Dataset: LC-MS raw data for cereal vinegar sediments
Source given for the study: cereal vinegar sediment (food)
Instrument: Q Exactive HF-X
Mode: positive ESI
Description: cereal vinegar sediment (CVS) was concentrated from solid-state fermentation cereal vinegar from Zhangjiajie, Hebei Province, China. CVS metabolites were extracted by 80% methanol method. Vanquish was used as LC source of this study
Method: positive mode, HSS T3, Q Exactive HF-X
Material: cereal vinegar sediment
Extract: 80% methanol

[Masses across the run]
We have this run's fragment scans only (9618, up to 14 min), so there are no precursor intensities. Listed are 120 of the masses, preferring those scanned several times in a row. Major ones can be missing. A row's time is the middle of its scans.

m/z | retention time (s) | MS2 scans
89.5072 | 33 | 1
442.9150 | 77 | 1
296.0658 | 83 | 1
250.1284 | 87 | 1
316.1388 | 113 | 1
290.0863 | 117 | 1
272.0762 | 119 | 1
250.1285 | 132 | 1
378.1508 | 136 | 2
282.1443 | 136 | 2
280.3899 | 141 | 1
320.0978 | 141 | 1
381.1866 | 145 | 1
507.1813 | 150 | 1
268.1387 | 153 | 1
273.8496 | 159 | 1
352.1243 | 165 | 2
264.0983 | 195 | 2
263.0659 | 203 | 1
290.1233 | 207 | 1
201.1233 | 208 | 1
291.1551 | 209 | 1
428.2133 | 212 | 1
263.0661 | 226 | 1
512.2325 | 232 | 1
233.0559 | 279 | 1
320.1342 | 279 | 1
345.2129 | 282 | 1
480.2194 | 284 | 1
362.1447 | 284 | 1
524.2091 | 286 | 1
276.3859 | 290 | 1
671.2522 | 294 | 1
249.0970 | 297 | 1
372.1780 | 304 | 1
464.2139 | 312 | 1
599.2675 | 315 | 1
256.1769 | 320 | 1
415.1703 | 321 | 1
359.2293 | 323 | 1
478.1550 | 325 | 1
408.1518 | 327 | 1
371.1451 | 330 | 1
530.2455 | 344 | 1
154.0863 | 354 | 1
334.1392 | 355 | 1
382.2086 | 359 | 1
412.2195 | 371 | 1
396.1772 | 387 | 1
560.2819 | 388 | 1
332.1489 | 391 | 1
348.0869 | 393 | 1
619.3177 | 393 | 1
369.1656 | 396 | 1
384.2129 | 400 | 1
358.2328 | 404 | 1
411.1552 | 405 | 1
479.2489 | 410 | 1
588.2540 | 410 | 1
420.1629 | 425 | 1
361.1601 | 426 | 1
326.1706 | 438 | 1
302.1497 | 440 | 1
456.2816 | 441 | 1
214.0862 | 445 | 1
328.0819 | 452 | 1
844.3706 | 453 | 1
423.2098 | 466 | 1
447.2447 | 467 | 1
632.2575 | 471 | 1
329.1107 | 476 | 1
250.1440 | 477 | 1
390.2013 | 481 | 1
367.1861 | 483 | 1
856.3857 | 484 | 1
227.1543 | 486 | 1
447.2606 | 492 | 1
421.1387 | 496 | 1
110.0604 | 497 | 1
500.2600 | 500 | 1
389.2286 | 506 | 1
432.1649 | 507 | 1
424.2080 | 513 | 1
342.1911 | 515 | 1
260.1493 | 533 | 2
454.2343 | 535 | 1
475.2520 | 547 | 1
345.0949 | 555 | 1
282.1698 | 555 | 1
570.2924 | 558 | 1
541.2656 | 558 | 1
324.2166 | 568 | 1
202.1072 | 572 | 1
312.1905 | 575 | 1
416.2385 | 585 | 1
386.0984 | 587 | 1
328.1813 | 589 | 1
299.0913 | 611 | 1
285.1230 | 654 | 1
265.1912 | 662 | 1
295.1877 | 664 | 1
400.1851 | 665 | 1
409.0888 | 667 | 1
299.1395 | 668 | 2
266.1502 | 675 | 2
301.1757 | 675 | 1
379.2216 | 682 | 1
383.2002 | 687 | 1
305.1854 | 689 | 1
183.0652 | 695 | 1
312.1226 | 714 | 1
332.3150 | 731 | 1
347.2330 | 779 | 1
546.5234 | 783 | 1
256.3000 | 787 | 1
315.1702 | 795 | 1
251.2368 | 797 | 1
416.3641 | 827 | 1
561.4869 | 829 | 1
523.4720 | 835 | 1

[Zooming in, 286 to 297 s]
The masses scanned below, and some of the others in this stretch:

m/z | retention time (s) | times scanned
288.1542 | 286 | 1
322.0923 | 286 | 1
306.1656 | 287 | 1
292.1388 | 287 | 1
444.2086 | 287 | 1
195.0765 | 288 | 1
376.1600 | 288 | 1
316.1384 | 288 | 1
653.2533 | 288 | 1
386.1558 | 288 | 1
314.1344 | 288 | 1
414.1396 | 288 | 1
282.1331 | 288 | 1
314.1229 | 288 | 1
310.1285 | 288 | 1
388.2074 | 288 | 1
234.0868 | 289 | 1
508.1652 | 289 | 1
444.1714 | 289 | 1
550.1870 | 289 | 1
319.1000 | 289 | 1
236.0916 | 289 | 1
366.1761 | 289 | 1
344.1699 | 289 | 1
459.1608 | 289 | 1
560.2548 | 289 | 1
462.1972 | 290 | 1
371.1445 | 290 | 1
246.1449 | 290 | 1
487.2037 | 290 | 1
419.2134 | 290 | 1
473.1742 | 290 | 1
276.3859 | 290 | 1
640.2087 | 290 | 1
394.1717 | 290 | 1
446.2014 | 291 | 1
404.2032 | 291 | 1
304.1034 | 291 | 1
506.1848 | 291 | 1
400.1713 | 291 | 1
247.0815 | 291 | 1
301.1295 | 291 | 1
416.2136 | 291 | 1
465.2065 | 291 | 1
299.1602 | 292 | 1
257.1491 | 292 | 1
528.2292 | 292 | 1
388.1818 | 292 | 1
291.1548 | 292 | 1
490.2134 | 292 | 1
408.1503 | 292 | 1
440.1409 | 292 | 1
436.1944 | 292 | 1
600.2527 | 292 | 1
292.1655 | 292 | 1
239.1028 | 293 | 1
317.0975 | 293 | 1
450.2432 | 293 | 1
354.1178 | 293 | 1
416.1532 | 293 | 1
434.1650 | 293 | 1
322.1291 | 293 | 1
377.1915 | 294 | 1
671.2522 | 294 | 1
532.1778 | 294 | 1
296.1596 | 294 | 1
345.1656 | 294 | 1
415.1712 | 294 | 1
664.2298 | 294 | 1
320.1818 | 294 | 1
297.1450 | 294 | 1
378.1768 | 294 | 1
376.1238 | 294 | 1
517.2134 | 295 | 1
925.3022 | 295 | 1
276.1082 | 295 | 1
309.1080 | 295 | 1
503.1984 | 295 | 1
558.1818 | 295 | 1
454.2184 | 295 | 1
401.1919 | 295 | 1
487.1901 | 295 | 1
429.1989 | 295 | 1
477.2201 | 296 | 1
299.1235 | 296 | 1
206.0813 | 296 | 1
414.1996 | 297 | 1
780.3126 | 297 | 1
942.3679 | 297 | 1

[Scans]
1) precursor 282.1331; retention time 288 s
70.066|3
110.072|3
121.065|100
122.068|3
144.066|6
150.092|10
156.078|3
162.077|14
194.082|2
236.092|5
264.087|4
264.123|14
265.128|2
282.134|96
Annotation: The ion is C14H20NO5+.
Peaks: 121.065 C8H9O+ (C6H11NO4 lost); 144.066 C6H10NO3+ (C8H10O2 lost); 150.092 C9H12NO+ (C5H8O4 lost); 162.077 C6H12NO4+ (C8H8O lost); 236.092 C12H14NO4+ (C2H6O lost); 282.134 C14H20NO5+ (precursor)

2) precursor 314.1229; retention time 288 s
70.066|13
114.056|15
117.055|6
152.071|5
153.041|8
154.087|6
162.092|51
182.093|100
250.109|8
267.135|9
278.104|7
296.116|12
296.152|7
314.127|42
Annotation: Tentative composition C14H20NO7+. Another ion of the same compound would help confirm this.

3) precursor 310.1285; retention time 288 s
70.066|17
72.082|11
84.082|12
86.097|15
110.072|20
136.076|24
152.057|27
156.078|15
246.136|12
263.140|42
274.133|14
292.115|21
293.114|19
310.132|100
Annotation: Small ions: 156.078 C6H10N3O2+, 136.076 C8H10NO+, 110.072 C5H8N3+, 86.097 C5H12N+, 84.082 C5H10N+, 72.082 C4H10N+, 70.066 C4H8N+. No formula scored well. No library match.

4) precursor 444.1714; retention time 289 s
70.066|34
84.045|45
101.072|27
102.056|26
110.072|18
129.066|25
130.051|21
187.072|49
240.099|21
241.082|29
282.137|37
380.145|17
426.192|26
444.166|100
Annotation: Small ions: 130.051 C5H8NO3+, 129.066 C5H9N2O2+, 110.072 C5H8N3+, 102.056 C4H8NO2+, 101.072 C4H9N2O+, 84.045 C4H6NO+, 70.066 C4H8N+. No formula scored well. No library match.

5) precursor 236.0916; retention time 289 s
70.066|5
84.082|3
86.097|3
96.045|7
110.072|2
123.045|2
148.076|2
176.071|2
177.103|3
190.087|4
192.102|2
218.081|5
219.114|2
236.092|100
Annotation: The ion is C12H14NO4+.
Peaks: 70.066 C4H8N+ (C8H6O4 lost); 84.082 C5H10N+ (C7H4O4 lost); 96.045 C5H6NO+ (C7H8O3 lost); 123.045 C7H7O2+ (C5H7NO2 lost); 148.076 C9H10NO+ (C3H4O3 lost); 176.071 C10H10NO2+ (C2H4O2 lost); 190.087 C11H12NO2+ (CH2O2 lost); 218.081 C12H12NO3+ (H2O lost); 236.092 C12H14NO4+ (precursor)

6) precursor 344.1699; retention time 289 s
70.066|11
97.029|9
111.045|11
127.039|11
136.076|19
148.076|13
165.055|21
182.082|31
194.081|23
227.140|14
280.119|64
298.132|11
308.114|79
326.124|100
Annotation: Tentative composition C16H26NO7+.
Peaks: 70.066 C4H8N+; 97.029 C5H5O2+; 111.045 C6H7O2+; 127.039 C6H7O3+; 136.076 C8H10NO+; 148.076 C9H10NO+ (C7H16O6 lost); 165.055 C9H9O3+ (C7H17NO4 lost); 182.082 C9H12NO3+ (C7H14O4 lost); 194.081 C10H12NO3+ (C6H14O4 lost); 280.119 C14H18NO5+

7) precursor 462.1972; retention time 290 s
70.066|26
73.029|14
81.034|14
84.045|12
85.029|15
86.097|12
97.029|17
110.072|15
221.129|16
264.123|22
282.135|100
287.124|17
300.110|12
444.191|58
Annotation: C20H32NO11+; most likely C20H31NO11 as [M+H]+. No structure assigned.
Peaks: 70.066 C4H8N+; 73.029 C3H5O2+; 81.034 C5H5O+; 84.045 C4H6NO+; 85.029 C4H5O2+; 86.097 C5H12N+; 97.029 C5H5O2+; 282.135 C14H20NO5+ (C6H12O6 lost); 300.110 C13H18NO7+ (C7H14O4 lost)

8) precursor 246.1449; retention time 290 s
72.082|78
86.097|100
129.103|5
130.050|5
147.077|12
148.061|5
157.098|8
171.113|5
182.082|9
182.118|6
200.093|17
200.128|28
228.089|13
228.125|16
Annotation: C10H20N3O4+; most likely C10H19N3O4 as [M+H]+. No structure assigned.
Chance of each structure for C10H19N3O4 [M+H]+: Val-Gly-Ala, CC(NC(=O)CNC(=O)C(N)C(C)C)C(=O)O: 20%; none of these: 80%
Peaks: 72.082 C4H10N+ (C6H10N2O4 lost); 86.097 C5H12N+ (C5H8N2O4 lost); 129.103 C6H13N2O+ (C4H7NO3 lost); 130.050 C5H8NO3+ (C5H12N2O lost); 147.077 C5H11N2O3+ (C5H9NO lost); 148.061 C5H10NO4+ (C5H10N2 lost); 157.098 C7H13N2O2+ (C3H7NO2 lost); 171.113 C8H15N2O2+ (C2H5NO2 lost); 182.082 C9H12NO3+; 200.093 C9H14NO4+ (CH6N2 lost)

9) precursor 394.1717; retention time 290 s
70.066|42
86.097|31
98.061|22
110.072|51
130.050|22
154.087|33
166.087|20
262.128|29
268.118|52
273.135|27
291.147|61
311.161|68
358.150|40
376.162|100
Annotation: The ion is C16H28NO10+.
Peaks: 70.066 C4H8N+; 86.097 C5H12N+; 98.061 C5H8NO+; 130.050 C5H8NO3+; 154.087 C8H12NO2+; 166.087 C9H12NO2+; 268.118 C13H18NO5+; 273.135 C13H21O6+ (C3H7NO4 lost); 358.150 C16H24NO8+ (2 H2O lost); 376.162 C16H26NO9+ (H2O lost)

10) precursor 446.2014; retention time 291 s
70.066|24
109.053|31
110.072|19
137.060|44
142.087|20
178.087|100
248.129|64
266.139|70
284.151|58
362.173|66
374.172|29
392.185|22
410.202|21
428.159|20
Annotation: Mass differences fit C6H10O5 to 284.151, C6H12O6 to 266.139. Small ions: 142.087 C7H12NO2+, 110.072 C5H8N3+, 70.066 C4H8N+. No formula scored well. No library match.

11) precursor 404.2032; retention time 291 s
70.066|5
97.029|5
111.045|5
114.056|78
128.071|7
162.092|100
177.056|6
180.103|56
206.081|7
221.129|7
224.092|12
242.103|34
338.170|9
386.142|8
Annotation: Small ions: 128.071 C6H10NO2+, 114.056 C5H8NO2+, 111.045 C6H7O2+, 97.029 C5H5O2+, 70.066 C4H8N+. Candidate ion formulas, none certain: C17H30N3O8+ 0.12. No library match.

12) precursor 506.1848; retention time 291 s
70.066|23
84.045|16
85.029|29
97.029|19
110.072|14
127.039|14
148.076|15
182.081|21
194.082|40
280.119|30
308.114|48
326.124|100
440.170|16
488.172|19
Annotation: Mass differences fit C6H12O6 to 326.124, C12H20O10 to 182.081. Candidate ion formulas, none certain: C21H32NO13+ 0.66. If C21H32NO13+: fragment formulas: 326.124 C15H20NO7+, 308.114 C15H18NO6+, 280.119 C14H18NO5+, 194.082 C10H12NO3+, 182.081 C9H12NO3+, 148.076 C9H10NO+, 127.039 C6H7O3+, 97.029 C5H5O2+, 85.029 C4H5O2+, 84.045 C4H6NO+, 70.066 C4H8N+. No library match.

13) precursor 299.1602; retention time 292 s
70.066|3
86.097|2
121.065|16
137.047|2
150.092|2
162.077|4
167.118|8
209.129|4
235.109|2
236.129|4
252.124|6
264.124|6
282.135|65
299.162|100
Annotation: The ion is C14H23N2O5+.
Peaks: 70.066 C4H8N+; 121.065 C8H9O+ (C6H14N2O4 lost); 162.077 C6H12NO4+ (C8H11NO lost); 167.118 C9H15N2O+ (C5H8O4 lost); 209.129 C11H17N2O2+ (C3H6O3 lost); 236.129 C13H18NO3+ (CH5NO2 lost); 252.124 C13H18NO4+ (CH5NO lost); 264.124 C14H18NO4+ (H2O + NH3 lost); 282.135 C14H20NO5+ (NH3 lost); 299.162 C14H23N2O5+ (precursor)

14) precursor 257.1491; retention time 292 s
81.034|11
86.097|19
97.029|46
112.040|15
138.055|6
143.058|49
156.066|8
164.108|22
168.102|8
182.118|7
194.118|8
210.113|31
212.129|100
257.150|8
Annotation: Best formula C12H20N2O4 as [M+H]+; not identified further.
Peaks: 81.034 C5H5O+ (C7H16N2O3 lost); 86.097 C5H12N+ (C7H9NO4 lost); 97.029 C5H5O2+ (C7H16N2O2 lost); 112.040 C5H6NO2+ (C7H15NO2 lost); 138.055 C7H8NO2+ (C5H13NO2 lost); 156.066 C7H10NO3+ (C5H11NO lost); 164.108 C10H14NO+ (C2H7NO3 lost); 168.102 C9H14NO2+ (C3H7NO2 lost); 182.118 C10H16NO2+ (C2H5NO2 lost); 194.118 C11H16NO2+ (CH5NO2 lost); 210.113 C11H16NO3+ (CH5NO lost); 212.129 C11H18NO3+ (CH3NO lost); 257.150 C12H21N2O4+ (precursor)

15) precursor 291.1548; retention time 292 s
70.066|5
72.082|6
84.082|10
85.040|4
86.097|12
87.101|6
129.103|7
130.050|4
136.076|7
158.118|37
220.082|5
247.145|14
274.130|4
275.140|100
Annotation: Tentative composition C12H23N2O6+. Another ion of the same compound would help confirm this. Some main peaks are unassigned, so the spectrum may be mixed.

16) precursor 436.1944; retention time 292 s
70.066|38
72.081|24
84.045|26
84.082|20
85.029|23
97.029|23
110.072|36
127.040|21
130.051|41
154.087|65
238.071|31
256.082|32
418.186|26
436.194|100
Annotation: Mass differences fit H2O to 418.186. Candidate ion formulas, none certain: C20H31NNaO8+ 0.76. Top candidate: [M+Na]+ of C20H31NO8. If C20H31NNaO8+: fragment formulas: 418.186 C20H29NNaO7+, 256.082 C11H14NO6+, 238.071 C11H12NO5+, 154.087 C8H12NO2+, 130.051 C5H8NO3+, 127.040 C6H7O3+, 97.029 C5H5O2+, 85.029 C4H5O2+, 84.082 C5H10N+, 84.045 C4H6NO+, 72.081 C4H10N+, 70.066 C4H8N+. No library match.

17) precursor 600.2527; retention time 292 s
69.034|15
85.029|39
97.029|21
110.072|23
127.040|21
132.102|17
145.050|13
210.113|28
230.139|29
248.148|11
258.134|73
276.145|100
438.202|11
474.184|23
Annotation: The ion is C24H42NO16+.
Peaks: 69.034 C4H5O+; 85.029 C4H5O2+; 97.029 C5H5O2+; 127.040 C6H7O3+; 132.102 C6H14NO2+; 145.050 C6H9O4+; 210.113 C11H16NO3+; 230.139 C11H20NO4+; 258.134 C12H20NO5+; 276.145 C12H22NO6+; 474.184 C17H32NO14+ (C7H10O2 lost)

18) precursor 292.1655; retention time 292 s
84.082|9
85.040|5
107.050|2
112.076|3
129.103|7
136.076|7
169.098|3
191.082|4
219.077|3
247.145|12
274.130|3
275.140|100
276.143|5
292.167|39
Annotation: The ion is C15H22N3O3+. Likely class: Carboxylic acids and derivatives.
Peaks: 84.082 C5H10N+; 85.040 C3H5N2O+; 129.103 C6H13N2O+ (C9H9NO2 lost); 136.076 C8H10NO+ (C7H12N2O2 lost); 247.145 C14H19N2O2+ (CH3NO lost); 275.140 C15H19N2O3+ (NH3 lost); 292.167 C15H22N3O3+ (precursor)

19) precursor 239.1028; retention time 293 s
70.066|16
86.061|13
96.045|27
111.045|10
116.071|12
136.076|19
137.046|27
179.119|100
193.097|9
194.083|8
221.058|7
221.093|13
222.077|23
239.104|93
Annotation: The ion is C11H15N2O4+. Likely class: Carboxylic acids and derivatives.
Peaks: 70.066 C4H8N+ (C7H7NO4 lost); 86.061 C4H8NO+ (C7H7NO3 lost); 96.045 C5H6NO+ (C6H9NO3 lost); 111.045 C6H7O2+ (C5H8N2O2 lost); 116.071 C5H10NO2+ (C6H5NO2 lost); 136.076 C8H10NO+ (C3H5NO3 lost); 193.097 C10H13N2O2+ (CH2O2 lost); 194.083 C10H12NO3+ (CH3NO lost); 221.093 C11H13N2O3+ (H2O lost); 222.077 C11H12NO4+ (NH3 lost); 239.104 C11H15N2O4+ (precursor)

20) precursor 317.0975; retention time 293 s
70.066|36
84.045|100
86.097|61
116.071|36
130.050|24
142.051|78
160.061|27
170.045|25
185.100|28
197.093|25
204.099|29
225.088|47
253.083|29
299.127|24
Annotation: Level 4: C12H16N2O8 | [M+H]+.
Peaks: 70.066 C4H8N+; 84.045 C4H6NO+; 86.097 C5H12N+; 116.071 C5H10NO2+; 130.050 C5H8NO3+ (C7H9NO5 lost); 142.051 C6H8NO3+ (C6H9NO5 lost); 160.061 C6H10NO4+ (C6H7NO4 lost); 170.045 C7H8NO4+ (C5H9NO4 lost); 197.093 C9H13N2O3+ (C3H4O5 lost); 225.088 C10H13N2O4+ (C2H4O4 lost); 253.083 C11H13N2O5+ (CH2O2 + H2O lost)

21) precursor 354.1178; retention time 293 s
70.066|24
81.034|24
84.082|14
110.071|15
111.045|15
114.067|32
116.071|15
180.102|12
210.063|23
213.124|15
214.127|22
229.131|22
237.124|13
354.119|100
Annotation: Small ions: 116.071 C5H10NO2+, 114.067 C4H8N3O+, 111.045 C6H7O2+, 110.071 C5H8N3+, 84.082 C5H10N+, 81.034 C5H5O+, 70.066 C4H8N+. No formula scored well. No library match.

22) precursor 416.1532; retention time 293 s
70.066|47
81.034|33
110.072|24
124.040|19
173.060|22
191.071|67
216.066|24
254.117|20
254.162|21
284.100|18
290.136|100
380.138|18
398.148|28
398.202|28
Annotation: The ion is C16H27NNaO10+. Another ion of the same compound would help confirm this.
Peaks: 70.066 C4H8N+; 81.034 C5H5O+; 124.040 C6H6NO2+; 173.060 C11H9O2+; 191.071 C11H11O3+; 216.066 C12H10NO3+; 284.100 C9H18NO9+ (C7H9NaO lost)

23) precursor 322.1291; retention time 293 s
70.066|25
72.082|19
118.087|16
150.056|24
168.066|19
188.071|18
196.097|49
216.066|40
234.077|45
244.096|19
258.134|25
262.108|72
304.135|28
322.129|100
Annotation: The ion is C16H20NO6+.
Peaks: 70.066 C4H8N+; 72.082 C4H10N+; 118.087 C5H12NO2+; 150.056 C8H8NO2+ (C8H12O4 lost); 168.066 C8H10NO3+ (C8H10O3 lost); 188.071 C11H10NO2+ (C5H10O4 lost); 196.097 C10H14NO3+ (C6H6O3 lost); 216.066 C12H10NO3+ (C4H10O3 lost); 234.077 C12H12NO4+ (C4H8O2 lost); 244.096 C11H16O6+•; 262.108 C14H16NO4+ (C2H4O2 lost); 322.129 C16H20NO6+ (precursor)

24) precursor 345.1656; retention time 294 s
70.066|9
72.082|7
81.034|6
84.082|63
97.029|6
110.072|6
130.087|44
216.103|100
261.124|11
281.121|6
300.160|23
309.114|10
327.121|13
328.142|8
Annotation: The ion is C15H25N2O7+. Another ion of the same compound would help confirm this.
Peaks: 70.066 C4H8N+; 72.082 C4H10N+; 81.034 C5H5O+; 84.082 C5H10N+; 97.029 C5H5O2+; 130.087 C6H12NO2+; 216.103 C13H14NO2+; 261.124 C14H17N2O3+; 328.142 C15H22NO7+ (NH3 lost)

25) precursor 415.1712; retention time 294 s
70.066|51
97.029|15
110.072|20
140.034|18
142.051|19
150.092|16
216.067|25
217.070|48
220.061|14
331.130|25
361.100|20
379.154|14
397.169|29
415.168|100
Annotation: Small ions: 150.092 C9H12NO+, 142.051 C6H8NO3+, 140.034 C6H6NO3+, 110.072 C5H8N3+, 97.029 C5H5O2+, 70.066 C4H8N+. No formula scored well. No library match.

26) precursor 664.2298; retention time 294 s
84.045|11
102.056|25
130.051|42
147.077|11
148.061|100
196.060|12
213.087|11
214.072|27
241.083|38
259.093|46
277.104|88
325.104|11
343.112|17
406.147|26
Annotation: C25H38N5O16+; most likely C25H37N5O16 as [M+H]+. No structure assigned. Likely class: Carboxylic acids and derivatives.
Chance of each structure for C25H37N5O16 [M+H]+: gamma-Glu-gamma-Glu-gamma-Glu-gamma-Glu-Glu, NC(CCC(=O)NC(CCC(=O)NC(CCC(=O)NC(CCC(=O)NC(CCC(=O)O)C(=O)O)C(=O)O)C(=O)O)C(=O)O)C(=O)O: 23%; NC(CCC(=O)NC(CCC(=O)O)C(=O)NC(CCC(=O)NC(CCC(=O)NC(CCC(=O)O)C(=O)O)C(=O)O)C(=O)O)C(=O)O: 6%; NC(CCC(=O)NC(CCC(=O)NC(CCC(=O)O)C(=O)NC(CCC(=O)NC(CCC(=O)O)C(=O)O)C(=O)O)C(=O)O)C(=O)O: 4%; NC(CCC(=O)NC(CCC(=O)NC(CCC(=O)O)C(=O)NC(CCC(=O)O)C(=O)NC(CCC(=O)O)C(=O)O)C(=O)O)C(=O)O: 4%; none of these: 63%
Peaks: 84.045 C4H6NO+; 102.056 C4H8NO2+; 130.051 C5H8NO3+; 147.077 C5H11N2O3+; 148.061 C5H10NO4+; 196.060 C9H10NO4+; 213.087 C9H13N2O4+; 214.072 C9H12NO5+; 241.083 C10H13N2O5+; 259.093 C10H15N2O6+; 277.104 C10H17N2O7+; 325.104 C14H17N2O7+; 343.112 C9H19N4O10+; 406.147 C15H24N3O10+

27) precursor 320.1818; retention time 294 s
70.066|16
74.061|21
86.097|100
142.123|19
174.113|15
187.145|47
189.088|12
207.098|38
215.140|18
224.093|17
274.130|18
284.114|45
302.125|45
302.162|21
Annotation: C13H26N3O6+; most likely C13H25N3O6 as [M+H]+. No structure assigned.
Peaks: 70.066 C4H8N+; 74.061 C3H8NO+; 86.097 C5H12N+; 142.123 C8H16NO+ (C5H10N2O5 lost); 174.113 C8H16NO3+ (C5H10N2O3 lost); 187.145 C9H19N2O2+ (C4H7NO4 lost); 189.088 C7H13N2O4+ (C6H13NO2 lost); 207.098 C7H15N2O5+ (C6H11NO lost); 215.140 C10H19N2O3+ (C3H7NO3 lost); 224.093 C11H14NO4+; 274.130 C12H20NO6+ (CH6N2 lost)

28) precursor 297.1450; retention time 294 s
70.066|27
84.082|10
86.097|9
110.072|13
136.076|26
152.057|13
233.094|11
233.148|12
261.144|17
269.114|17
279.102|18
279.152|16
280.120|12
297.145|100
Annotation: Tentative composition C14H21N2O5+. A better scan would help confirm this.
Peaks: 70.066 C4H8N+; 84.082 C5H10N+; 86.097 C5H12N+; 136.076 C8H10NO+ (C6H11NO4 lost); 152.057 C4H10NO5+ (C10H11N lost); 233.094 C12H13N2O3+; 269.114 C12H17N2O5+ (C2H4 lost); 280.120 C14H18NO5+ (NH3 lost); 297.145 C14H21N2O5+ (precursor)

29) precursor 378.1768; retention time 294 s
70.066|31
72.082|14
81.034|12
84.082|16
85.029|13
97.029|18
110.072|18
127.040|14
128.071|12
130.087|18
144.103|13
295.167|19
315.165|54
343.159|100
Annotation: Tentative composition C16H28NO9+. A better scan would help confirm this.

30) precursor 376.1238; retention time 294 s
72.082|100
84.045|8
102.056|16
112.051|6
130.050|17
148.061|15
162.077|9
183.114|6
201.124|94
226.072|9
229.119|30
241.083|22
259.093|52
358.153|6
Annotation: Tentative composition C15H22NO10+. The call may need more than this one scan. Some main peaks are unassigned, so the spectrum may be mixed.

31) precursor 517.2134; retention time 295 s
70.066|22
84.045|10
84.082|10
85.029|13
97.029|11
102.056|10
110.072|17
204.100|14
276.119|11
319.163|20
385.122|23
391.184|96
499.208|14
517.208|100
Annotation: Small ions: 110.072 C5H8N3+, 102.056 C4H8NO2+, 97.029 C5H5O2+, 85.029 C4H5O2+, 84.082 C5H10N+, 84.045 C4H6NO+, 70.066 C4H8N+. No formula scored well. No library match.

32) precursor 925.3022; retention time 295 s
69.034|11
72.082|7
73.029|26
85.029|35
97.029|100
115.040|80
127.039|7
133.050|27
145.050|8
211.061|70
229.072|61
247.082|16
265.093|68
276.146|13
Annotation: Tentative composition C35H57O28+.
Peaks: 69.034 C4H5O+; 73.029 C3H5O2+; 85.029 C4H5O2+; 97.029 C5H5O2+; 115.040 C5H7O3+; 127.039 C6H7O3+; 133.050 C5H9O4+; 145.050 C6H9O4+; 211.061 C10H11O5+; 229.072 C10H13O6+; 247.082 C10H15O7+; 265.093 C10H17O8+

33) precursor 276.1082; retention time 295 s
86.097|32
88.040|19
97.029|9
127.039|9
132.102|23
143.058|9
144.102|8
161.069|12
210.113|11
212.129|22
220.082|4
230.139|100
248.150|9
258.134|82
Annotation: Small ions: 144.102 C7H14NO2+, 132.102 C6H14NO2+, 127.039 C6H7O3+, 97.029 C5H5O2+, 88.040 C3H6NO2+, 86.097 C5H12N+. No formula scored well. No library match.

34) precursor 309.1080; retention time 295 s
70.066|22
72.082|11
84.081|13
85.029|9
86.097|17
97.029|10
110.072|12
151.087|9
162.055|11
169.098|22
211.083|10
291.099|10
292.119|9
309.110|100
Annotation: Tentative composition C14H17N2O6+.
Peaks: 70.066 C4H8N+; 72.082 C4H10N+; 84.081 C5H10N+; 85.029 C4H5O2+; 86.097 C5H12N+; 97.029 C5H5O2+; 151.087 C8H11N2O+ (C6H6O5 lost); 162.055 C9H8NO2+ (C5H9NO4 lost); 169.098 C8H13N2O2+ (C6H4O4 lost); 291.099 C14H15N2O5+ (H2O lost); 309.110 C14H17N2O6+ (precursor)

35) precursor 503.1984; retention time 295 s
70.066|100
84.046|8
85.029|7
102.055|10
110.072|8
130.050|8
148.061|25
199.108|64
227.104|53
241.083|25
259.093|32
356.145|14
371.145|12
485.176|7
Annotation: C20H31N4O11+; most likely C20H30N4O11 as [M+H]+. No structure assigned.
Peaks: 70.066 C4H8N+; 84.046 C4H6NO+; 85.029 C4H5O2+; 102.055 C4H8NO2+; 110.072 C5H8N3+; 130.050 C5H8NO3+; 148.061 C5H10NO4+; 199.108 C9H15N2O3+; 227.104 C10H15N2O4+; 241.083 C10H13N2O5+; 259.093 C10H15N2O6+; 371.145 C16H23N2O8+ (C4H8N2O3 lost)

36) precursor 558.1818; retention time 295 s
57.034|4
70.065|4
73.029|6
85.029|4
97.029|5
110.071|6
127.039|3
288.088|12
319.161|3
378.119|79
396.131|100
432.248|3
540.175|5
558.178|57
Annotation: Mass differences fit C6H10O5 to 396.131, C6H12O6 to 378.119. Small ions: 97.029 C5H5O2+, 73.029 C3H5O2+. No formula scored well. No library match.

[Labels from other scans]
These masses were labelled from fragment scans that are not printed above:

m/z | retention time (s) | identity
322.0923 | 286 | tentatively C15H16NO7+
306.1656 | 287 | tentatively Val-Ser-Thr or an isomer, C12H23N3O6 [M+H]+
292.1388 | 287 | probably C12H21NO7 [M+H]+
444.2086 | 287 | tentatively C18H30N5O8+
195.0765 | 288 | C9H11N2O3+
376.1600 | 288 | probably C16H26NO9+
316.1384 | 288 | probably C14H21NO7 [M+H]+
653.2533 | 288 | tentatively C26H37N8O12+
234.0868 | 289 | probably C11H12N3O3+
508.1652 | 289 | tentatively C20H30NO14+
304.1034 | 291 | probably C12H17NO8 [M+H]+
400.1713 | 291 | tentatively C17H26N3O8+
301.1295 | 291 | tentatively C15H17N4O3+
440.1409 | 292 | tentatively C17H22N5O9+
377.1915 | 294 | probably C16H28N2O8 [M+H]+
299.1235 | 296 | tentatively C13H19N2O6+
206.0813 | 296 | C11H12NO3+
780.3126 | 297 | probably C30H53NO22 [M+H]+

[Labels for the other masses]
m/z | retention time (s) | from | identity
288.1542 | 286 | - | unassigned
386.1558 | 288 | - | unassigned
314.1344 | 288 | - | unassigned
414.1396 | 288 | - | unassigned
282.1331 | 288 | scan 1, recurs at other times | C14H20NO5+ (perhaps background, or a peak's tail)
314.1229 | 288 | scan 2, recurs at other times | tentatively C14H20NO7+ (perhaps background, or a peak's tail)
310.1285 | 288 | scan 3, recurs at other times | unassigned (perhaps background, or a peak's tail)
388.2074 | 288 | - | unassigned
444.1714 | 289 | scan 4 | unassigned
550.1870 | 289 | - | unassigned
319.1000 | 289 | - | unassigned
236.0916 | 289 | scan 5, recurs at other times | C12H14NO4+ (perhaps background, or a peak's tail)
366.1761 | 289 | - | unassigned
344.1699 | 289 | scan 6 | tentatively C16H26NO7+
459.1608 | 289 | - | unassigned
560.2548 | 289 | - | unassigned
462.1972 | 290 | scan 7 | probably C20H31NO11 [M+H]+
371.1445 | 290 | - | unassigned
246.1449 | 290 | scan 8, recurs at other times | probably C10H19N3O4 [M+H]+ (perhaps background, or a peak's tail)
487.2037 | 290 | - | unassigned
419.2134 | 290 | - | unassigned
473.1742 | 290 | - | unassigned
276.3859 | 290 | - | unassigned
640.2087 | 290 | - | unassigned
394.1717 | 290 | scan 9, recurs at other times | C16H28NO10+ (perhaps background, or a peak's tail)
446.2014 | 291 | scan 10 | unassigned
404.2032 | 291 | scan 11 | unassigned
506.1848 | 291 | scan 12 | unassigned
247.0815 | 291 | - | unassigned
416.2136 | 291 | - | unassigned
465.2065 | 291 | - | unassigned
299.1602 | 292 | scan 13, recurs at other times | C14H23N2O5+ (perhaps background, or a peak's tail)
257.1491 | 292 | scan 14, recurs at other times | probably C12H20N2O4 [M+H]+ (perhaps background, or a peak's tail)
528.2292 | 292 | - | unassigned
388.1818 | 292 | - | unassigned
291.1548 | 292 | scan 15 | tentatively C12H23N2O6+ (the spectrum may be mixed)
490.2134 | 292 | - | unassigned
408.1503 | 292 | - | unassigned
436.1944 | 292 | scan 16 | unassigned
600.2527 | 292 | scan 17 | C24H42NO16+
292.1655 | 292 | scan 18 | C15H22N3O3+
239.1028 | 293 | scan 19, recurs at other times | C11H15N2O4+ (perhaps background, or a peak's tail)
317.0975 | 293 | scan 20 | probably C12H16N2O8 [M+H]+
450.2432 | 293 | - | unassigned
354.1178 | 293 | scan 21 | unassigned
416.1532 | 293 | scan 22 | probably C16H27NNaO10+
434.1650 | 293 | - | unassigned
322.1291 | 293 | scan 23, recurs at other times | C16H20NO6+ (perhaps background, or a peak's tail)
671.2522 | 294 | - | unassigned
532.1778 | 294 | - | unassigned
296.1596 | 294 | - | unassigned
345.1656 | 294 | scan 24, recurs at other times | probably C15H25N2O7+ (perhaps background, or a peak's tail)
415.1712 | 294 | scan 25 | unassigned
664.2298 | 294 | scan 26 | probably C25H37N5O16 [M+H]+
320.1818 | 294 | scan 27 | probably C13H25N3O6 [M+H]+
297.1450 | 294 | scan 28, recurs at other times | tentatively C14H21N2O5+ (perhaps background, or a peak's tail)
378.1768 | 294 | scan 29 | tentatively C16H28NO9+
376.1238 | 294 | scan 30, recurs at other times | tentatively C15H22NO10+ (the spectrum may be mixed) (perhaps background, or a peak's tail)
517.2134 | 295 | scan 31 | unassigned
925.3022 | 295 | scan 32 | tentatively C35H57O28+
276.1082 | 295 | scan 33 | unassigned
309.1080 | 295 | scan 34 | tentatively C14H17N2O6+
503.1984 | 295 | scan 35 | probably C20H30N4O11 [M+H]+
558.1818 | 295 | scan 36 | unassigned
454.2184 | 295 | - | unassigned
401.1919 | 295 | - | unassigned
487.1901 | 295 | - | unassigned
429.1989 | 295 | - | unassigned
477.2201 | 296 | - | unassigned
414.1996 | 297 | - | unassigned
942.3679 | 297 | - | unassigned